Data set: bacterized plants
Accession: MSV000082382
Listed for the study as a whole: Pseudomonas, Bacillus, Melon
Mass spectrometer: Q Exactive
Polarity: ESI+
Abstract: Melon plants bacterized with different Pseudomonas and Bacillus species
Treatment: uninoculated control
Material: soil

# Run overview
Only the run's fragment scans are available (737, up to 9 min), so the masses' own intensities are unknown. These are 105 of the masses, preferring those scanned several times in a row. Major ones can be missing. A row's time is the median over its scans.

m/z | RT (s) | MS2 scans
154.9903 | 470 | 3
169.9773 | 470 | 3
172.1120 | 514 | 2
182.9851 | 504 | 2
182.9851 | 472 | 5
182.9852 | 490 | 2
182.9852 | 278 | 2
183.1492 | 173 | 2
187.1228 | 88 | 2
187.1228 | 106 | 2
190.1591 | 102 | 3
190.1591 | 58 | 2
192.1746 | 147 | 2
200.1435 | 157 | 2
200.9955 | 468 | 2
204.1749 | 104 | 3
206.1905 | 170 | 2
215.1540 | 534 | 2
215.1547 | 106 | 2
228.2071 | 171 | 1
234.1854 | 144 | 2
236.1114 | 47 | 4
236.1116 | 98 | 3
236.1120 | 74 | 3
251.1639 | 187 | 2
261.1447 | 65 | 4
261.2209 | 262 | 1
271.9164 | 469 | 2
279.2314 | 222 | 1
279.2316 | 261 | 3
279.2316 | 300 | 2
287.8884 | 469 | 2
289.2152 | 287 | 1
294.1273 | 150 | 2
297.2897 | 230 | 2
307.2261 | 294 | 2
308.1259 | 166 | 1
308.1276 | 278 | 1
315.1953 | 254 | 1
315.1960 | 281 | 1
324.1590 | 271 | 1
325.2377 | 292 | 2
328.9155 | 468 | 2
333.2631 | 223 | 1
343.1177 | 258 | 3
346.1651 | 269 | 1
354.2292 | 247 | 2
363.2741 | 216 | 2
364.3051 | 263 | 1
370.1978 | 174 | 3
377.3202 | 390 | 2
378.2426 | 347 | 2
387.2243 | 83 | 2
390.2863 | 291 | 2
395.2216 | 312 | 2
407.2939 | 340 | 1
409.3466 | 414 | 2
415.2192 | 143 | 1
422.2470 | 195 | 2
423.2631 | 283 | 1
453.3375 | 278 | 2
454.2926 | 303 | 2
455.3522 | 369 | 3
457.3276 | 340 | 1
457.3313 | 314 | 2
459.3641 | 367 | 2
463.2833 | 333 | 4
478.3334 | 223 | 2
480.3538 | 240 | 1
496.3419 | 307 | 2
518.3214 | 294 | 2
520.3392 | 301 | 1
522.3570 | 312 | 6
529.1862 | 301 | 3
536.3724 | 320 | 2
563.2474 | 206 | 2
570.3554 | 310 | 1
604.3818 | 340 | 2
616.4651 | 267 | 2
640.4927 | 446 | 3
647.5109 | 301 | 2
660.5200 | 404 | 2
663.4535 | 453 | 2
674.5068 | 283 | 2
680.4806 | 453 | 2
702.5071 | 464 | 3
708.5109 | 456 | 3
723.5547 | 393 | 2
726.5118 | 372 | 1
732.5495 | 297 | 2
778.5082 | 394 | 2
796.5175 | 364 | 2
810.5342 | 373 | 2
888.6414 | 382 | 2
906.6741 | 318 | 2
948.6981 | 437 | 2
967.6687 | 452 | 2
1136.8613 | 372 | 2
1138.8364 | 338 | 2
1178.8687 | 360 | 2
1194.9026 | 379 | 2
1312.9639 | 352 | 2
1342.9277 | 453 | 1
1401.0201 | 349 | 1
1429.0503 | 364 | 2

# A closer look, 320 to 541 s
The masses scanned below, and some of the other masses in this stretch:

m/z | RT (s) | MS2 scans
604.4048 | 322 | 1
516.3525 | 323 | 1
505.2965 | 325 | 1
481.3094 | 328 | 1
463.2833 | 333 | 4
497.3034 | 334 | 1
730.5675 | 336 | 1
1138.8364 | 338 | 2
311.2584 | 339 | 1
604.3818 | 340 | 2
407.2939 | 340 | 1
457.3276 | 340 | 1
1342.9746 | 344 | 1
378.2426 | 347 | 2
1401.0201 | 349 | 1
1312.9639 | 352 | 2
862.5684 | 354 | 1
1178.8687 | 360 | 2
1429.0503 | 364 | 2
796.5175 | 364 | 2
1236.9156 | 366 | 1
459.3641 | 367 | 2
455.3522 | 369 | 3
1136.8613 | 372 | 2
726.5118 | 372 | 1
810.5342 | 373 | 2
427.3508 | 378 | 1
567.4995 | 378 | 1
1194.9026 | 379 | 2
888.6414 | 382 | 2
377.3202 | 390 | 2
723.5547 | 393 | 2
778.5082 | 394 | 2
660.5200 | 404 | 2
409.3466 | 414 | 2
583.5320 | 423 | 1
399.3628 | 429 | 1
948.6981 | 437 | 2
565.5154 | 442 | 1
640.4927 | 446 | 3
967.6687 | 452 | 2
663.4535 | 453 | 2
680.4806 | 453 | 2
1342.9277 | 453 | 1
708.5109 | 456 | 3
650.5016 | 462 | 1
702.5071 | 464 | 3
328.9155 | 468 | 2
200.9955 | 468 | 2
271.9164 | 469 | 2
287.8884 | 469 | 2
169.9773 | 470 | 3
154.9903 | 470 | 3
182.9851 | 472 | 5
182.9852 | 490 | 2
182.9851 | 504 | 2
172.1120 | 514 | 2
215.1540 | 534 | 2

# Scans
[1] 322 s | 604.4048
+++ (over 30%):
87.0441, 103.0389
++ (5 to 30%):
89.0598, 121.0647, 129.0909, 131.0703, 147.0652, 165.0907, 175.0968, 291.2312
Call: Tentatively CCCCCCCCCc1ccc(OCCOCCOCCOCCOCCOCCOCCOCC(=O)O)cc1 or a related isomer (C31H54O10, [M+NH4]+). Class: Phenol ethers.
Peaks:
87.0441 = C4H7O2+
89.0598 = C4H9O2+
103.0389 = C4H7O3+
121.0647 = C8H9O+
129.0909 = C7H13O2+
131.0703 = C6H11O3+
147.0652 = C6H11O4+
165.0907 = C10H13O2+
175.0968 = C8H15O4+
291.2312 = C19H31O2+
Possible structures for C31H54O10 [M+NH4]+ (probability):
CCCCCCCCCc1ccc(OCCOCCOCCOCCOCCOCCOCCOCC(=O)O)cc1, p=0.39
CCC(C)CCC(CC)c1ccc(OCCOCCOCCOCCOCCOCCOCCOCC(=O)O)cc1, p=0.05
CCCCCCC(C)(C)c1ccc(OCCOCCOCCOCCOCCOCCOCCOCC(=O)O)cc1 (in silico), p=0.03
none of these, p=0.53

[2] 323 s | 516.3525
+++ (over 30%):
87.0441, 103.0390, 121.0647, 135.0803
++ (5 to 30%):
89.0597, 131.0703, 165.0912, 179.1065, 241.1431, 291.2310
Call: Tentatively CCCCCCCCCc1ccc(OCCOCCOCCOCCOCCOCC(=O)O)cc1 or a related isomer (C27H46O8, [M+NH4]+).
Peaks:
87.0441 = C4H7O2+
103.0390 = C4H7O3+
121.0647 = C8H9O+
131.0703 = C6H11O3+
135.0803 = C9H11O+
165.0912 = C10H13O2+
179.1065 = C11H15O2+
241.1431 = C13H21O4+
291.2310 = C19H31O2+
Possible structures for C27H46O8 [M+NH4]+ (probability):
CCCCCCCCCc1ccc(OCCOCCOCCOCCOCCOCC(=O)O)cc1, p=0.42
CCC(C)CCC(CC)c1ccc(OCCOCCOCCOCCOCCOCC(=O)O)cc1, p=0.08
none of these, p=0.50

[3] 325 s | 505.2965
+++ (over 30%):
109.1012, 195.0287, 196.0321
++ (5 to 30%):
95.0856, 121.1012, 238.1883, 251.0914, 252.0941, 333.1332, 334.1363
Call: Fragments with one fitting formula: 109.1012 C8H13+, 95.0856 C7H11+.

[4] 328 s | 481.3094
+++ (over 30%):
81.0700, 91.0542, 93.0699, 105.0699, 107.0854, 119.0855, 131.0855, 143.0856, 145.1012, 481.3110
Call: Fragments with one fitting formula: 145.1012 C11H13+, 143.0856 C11H11+, 131.0855 C10H11+, 119.0855 C9H11+, 107.0854 C8H11+, 105.0699 C8H9+, 93.0699 C7H9+, 91.0542 C7H7+, 81.0700 C6H9+. Ranked ion formulas (unconfirmed): C34H41O2+ 0.38.

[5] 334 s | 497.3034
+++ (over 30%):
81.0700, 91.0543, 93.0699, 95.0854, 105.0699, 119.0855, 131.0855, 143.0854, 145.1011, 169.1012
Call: Fragments with one fitting formula: 169.1012 C13H13+, 145.1011 C11H13+, 143.0854 C11H11+, 131.0855 C10H11+, 119.0855 C9H11+, 105.0699 C8H9+, 95.0854 C7H11+, 93.0699 C7H9+, 91.0543 C7H7+, 81.0700 C6H9+. Ranked ion formulas (unconfirmed): C27H46O6P+ 0.28; C34H41O3+ 0.08.

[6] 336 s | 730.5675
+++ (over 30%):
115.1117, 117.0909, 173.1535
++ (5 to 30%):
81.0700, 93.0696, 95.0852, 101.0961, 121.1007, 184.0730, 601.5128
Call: Ion formula probably C37H80NO12+.
Peaks:
81.0700 = C6H9+
93.0696 = C7H9+
95.0852 = C7H11+
101.0961 = C6H13O+
115.1117 = C7H15O+
117.0909 = C6H13O2+
173.1535 = C10H21O2+

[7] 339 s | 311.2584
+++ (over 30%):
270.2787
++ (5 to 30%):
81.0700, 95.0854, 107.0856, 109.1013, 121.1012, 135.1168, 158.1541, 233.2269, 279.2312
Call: Ion formula C19H35O3+; adduct and structure open.
Peaks:
81.0700 = C6H9+
95.0854 = C7H11+
107.0856 = C8H11+
109.1013 = C8H13+
135.1168 = C10H15+
233.2269 = C17H29+
279.2312 = C18H31O2+

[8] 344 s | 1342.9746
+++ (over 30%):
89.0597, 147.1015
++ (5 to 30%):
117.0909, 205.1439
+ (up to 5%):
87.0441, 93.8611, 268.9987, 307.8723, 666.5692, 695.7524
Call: Tentatively the lipid CL 62:0 (C71H138O17P2, [M+NH4]+).
Peaks:
87.0441 = C4H7O2+
117.0909 = C6H13O2+
147.1015 = C7H15O3+
205.1439 = C10H21O4+

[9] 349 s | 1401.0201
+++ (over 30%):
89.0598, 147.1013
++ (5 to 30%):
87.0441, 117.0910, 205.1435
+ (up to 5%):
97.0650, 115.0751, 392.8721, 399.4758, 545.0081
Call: Fragments with one fitting formula: 89.0598 C4H9O2+, 87.0441 C4H7O2+.

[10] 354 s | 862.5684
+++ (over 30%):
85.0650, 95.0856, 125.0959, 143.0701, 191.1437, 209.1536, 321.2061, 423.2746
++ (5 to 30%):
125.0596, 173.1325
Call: Fragments with one fitting formula: 173.1325 C13H17+, 95.0856 C7H11+.

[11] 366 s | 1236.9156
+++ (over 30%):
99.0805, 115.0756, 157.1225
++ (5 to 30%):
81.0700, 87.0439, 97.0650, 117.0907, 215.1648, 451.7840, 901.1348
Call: Fragments with one fitting formula: 87.0439 C4H7O2+, 81.0700 C6H9+.

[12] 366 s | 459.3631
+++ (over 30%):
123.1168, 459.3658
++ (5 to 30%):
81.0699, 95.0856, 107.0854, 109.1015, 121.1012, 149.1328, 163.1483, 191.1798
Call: Ranked ion formulas (unconfirmed): C33H47O+ 0.50; C30H51OS+ 0.44. If C33H47O+: assigned ions: 191.1798 C14H23+, 163.1483 C12H19+, 149.1328 C11H17+, 123.1168 C9H15+, 109.1015 C8H13+, 107.0854 C8H11+, 95.0856 C7H11+, 81.0699 C6H9+.

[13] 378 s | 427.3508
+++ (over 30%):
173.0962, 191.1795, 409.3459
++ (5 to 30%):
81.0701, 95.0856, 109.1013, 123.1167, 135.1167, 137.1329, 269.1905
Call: Fragments with one fitting formula: 137.1329 C10H17+, 135.1167 C10H15+, 123.1167 C9H15+, 109.1013 C8H13+, 95.0856 C7H11+, 81.0701 C6H9+.

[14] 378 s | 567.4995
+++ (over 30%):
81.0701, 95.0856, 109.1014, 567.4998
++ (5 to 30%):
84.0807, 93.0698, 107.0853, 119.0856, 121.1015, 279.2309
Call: Fragments with one fitting formula: 119.0856 C9H11+, 109.1014 C8H13+, 107.0853 C8H11+, 95.0856 C7H11+, 93.0698 C7H9+, 84.0807 C5H10N+, 81.0701 C6H9+.

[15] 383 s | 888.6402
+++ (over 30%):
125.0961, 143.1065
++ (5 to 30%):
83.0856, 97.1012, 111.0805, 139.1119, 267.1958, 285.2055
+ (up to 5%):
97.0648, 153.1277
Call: Fragments with one fitting formula: 97.1012 C7H13+, 83.0856 C6H11+.

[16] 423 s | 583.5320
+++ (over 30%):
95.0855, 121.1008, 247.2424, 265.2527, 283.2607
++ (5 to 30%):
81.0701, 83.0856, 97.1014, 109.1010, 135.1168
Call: Fragments with one fitting formula: 135.1168 C10H15+, 109.1010 C8H13+, 97.1014 C7H13+, 95.0855 C7H11+, 83.0856 C6H11+, 81.0701 C6H9+.

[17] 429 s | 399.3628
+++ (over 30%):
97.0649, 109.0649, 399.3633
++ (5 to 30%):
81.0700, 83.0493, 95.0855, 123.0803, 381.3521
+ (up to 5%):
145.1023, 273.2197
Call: Tentatively CCC(C)CCCC(C)C1CCC2C3CCC4=CC(=O)CCC4(C)C3CCC12C or a related isomer (C28H46O, [M+H]+). Class: Steroids and steroid derivatives.
Peaks:
81.0700 = C6H9+
83.0493 = C5H7O+
95.0855 = C7H11+
97.0649 = C6H9O+
109.0649 = C7H9O+
123.0803 = C8H11O+
381.3521 = C28H45+
399.3633 = precursor

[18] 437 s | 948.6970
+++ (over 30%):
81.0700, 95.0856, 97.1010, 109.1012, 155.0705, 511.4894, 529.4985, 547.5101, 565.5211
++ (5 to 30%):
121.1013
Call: Fragments with one fitting formula: 109.1012 C8H13+, 97.1010 C7H13+, 95.0856 C7H11+, 81.0700 C6H9+.

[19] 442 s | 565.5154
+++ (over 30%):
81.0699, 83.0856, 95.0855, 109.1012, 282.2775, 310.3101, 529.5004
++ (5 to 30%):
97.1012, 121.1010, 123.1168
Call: Ion formula probably C36H69O4+.
Peaks:
81.0699 = C6H9+
83.0856 = C6H11+
95.0855 = C7H11+
97.1012 = C7H13+
109.1012 = C8H13+
123.1168 = C9H15+
529.5004 = C36H65O2+

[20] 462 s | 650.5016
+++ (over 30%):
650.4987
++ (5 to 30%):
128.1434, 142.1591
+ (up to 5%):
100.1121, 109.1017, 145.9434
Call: Fragments with one fitting formula: 142.1591 C9H20N+, 128.1434 C8H18N+, 109.1017 C8H13+, 100.1121 C6H14N+. Ranked ion formulas (unconfirmed): C38H68NO7+ 0.21; C35H72NO7S+ 0.20.

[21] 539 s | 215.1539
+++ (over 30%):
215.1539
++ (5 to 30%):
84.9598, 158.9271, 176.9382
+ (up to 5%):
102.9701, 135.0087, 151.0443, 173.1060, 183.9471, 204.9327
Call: Reads as inorganic or metal-containing ion.

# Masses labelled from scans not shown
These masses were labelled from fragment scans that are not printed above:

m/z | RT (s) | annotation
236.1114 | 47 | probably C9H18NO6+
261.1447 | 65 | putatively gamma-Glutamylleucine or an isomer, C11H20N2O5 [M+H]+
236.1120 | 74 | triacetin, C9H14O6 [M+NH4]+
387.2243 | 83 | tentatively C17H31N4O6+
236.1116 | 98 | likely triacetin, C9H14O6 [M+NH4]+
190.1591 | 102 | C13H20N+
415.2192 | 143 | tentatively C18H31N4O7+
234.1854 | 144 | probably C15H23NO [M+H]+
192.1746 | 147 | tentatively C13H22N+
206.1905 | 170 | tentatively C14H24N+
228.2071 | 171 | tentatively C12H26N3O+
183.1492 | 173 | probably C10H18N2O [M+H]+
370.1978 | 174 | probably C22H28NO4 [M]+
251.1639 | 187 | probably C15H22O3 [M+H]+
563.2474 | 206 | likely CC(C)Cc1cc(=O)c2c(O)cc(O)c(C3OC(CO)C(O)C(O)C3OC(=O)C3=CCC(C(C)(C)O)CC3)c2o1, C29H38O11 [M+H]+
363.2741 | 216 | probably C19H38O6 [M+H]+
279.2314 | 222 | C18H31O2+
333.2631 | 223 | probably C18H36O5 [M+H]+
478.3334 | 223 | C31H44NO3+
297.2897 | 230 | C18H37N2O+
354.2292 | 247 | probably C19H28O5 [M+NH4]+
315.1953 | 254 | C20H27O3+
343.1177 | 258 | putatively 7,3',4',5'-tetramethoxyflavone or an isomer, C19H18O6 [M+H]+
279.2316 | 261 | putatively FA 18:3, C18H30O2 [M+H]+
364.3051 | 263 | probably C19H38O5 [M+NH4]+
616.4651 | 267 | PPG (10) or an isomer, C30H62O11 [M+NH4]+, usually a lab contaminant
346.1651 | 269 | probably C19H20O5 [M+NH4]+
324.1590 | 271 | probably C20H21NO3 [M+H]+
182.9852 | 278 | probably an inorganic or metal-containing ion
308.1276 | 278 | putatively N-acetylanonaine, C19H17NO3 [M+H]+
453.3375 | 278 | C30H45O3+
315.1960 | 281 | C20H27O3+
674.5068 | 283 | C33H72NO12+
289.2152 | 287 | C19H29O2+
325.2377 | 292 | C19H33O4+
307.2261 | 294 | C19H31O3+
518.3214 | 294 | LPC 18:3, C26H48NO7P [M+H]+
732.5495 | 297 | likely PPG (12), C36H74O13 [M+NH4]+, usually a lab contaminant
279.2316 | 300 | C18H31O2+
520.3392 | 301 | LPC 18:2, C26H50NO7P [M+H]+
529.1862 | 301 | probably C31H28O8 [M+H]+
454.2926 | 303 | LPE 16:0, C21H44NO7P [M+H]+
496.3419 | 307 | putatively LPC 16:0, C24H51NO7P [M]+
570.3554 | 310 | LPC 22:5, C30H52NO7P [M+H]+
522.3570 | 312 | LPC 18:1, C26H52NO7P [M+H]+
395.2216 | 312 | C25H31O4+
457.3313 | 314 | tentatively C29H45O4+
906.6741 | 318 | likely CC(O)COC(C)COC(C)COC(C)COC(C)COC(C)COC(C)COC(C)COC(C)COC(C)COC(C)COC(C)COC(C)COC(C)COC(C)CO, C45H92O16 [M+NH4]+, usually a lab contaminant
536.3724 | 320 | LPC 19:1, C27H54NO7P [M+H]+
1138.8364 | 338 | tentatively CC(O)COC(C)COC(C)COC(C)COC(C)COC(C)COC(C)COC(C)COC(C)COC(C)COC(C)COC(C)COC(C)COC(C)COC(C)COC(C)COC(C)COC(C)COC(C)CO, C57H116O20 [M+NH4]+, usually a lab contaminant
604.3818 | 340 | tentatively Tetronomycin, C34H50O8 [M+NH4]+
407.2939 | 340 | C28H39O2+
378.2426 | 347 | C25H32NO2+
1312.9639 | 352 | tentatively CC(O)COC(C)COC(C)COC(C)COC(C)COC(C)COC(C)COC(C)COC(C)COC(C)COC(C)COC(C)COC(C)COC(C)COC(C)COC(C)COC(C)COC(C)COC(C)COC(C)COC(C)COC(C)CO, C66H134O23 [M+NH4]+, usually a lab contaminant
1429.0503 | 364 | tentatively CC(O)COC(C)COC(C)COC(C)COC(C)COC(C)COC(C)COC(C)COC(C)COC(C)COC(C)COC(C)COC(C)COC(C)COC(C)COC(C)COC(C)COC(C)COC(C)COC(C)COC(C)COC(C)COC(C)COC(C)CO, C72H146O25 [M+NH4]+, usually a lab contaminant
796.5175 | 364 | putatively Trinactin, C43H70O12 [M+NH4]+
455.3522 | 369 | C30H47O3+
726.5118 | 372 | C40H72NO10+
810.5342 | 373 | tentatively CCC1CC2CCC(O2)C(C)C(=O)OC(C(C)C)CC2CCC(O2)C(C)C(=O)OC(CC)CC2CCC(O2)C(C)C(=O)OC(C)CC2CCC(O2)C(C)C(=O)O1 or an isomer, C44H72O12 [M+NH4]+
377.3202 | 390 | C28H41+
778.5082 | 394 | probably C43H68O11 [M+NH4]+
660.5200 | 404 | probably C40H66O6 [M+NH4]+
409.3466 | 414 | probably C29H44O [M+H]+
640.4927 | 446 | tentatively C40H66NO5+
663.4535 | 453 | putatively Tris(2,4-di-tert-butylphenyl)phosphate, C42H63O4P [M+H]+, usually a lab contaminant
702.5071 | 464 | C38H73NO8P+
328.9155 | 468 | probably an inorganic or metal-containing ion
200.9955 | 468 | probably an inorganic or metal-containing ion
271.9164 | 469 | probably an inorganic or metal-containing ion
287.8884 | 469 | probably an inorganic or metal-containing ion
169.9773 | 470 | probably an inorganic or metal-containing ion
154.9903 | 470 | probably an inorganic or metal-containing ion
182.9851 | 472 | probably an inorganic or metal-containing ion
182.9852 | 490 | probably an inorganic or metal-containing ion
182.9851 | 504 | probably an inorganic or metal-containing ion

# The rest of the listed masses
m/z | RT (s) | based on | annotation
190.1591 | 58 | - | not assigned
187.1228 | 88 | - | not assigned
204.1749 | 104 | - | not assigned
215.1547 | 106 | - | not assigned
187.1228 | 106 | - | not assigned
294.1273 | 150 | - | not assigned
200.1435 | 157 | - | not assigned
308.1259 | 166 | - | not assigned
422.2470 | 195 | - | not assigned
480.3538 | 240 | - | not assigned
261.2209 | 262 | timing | probably [M+H-H2O]+ of the molecule that gives 279.2316 (putatively FA 18:3)
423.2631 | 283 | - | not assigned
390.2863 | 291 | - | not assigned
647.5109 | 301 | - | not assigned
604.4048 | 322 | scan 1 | tentatively CCCCCCCCCc1ccc(OCCOCCOCCOCCOCCOCCOCCOCC(=O)O)cc1 or an isomer, C31H54O10 [M+NH4]+, usually a lab contaminant
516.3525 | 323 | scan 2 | tentatively CCCCCCCCCc1ccc(OCCOCCOCCOCCOCCOCC(=O)O)cc1 or an isomer, C27H46O8 [M+NH4]+, usually a lab contaminant
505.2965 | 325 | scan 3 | not assigned
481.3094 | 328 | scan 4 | not assigned
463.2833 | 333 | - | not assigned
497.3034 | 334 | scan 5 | not assigned
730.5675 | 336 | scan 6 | tentatively C37H80NO12+
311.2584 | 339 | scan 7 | C19H35O3+
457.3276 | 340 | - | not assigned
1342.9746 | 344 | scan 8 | tentatively CL 62:0, C71H138O17P2 [M+NH4]+
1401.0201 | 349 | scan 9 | not assigned
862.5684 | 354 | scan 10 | not assigned
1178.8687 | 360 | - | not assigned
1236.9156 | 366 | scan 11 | not assigned
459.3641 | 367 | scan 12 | not assigned
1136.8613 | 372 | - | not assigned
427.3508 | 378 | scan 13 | not assigned
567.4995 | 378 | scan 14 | not assigned
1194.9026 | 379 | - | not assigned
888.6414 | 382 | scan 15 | not assigned
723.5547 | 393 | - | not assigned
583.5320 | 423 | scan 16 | not assigned
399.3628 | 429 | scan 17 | tentatively CCC(C)CCCC(C)C1CCC2C3CCC4=CC(=O)CCC4(C)C3CCC12C or an isomer, C28H46O [M+H]+
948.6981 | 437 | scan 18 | not assigned
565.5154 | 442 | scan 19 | tentatively C36H69O4+
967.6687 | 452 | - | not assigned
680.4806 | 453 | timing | probably [M+NH4]+ of the molecule that gives 663.4535 (putatively Tris(2,4-di-tert-butylphenyl)phosphate), usually a lab contaminant
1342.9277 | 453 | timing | probably [2M+NH4]+ of the molecule that gives 663.4535 (putatively Tris(2,4-di-tert-butylphenyl)phosphate), usually a lab contaminant
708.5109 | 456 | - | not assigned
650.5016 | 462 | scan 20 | not assigned
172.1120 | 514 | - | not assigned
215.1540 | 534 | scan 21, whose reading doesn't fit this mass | not assigned

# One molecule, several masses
- At 261 s, 2 masses probably come from one molecule, putatively FA 18:3 (C18H30O2): 279.2316 [M+H]+ and 261.2209 [M+H-H2O]+.
- At 453 s, 3 masses probably come from one molecule, putatively Tris(2,4-di-tert-butylphenyl)phosphate (C42H63O4P), usually a lab contaminant: 663.4535 [M+H]+, 680.4806 [M+NH4]+ and 1342.9277 [2M+NH4]+.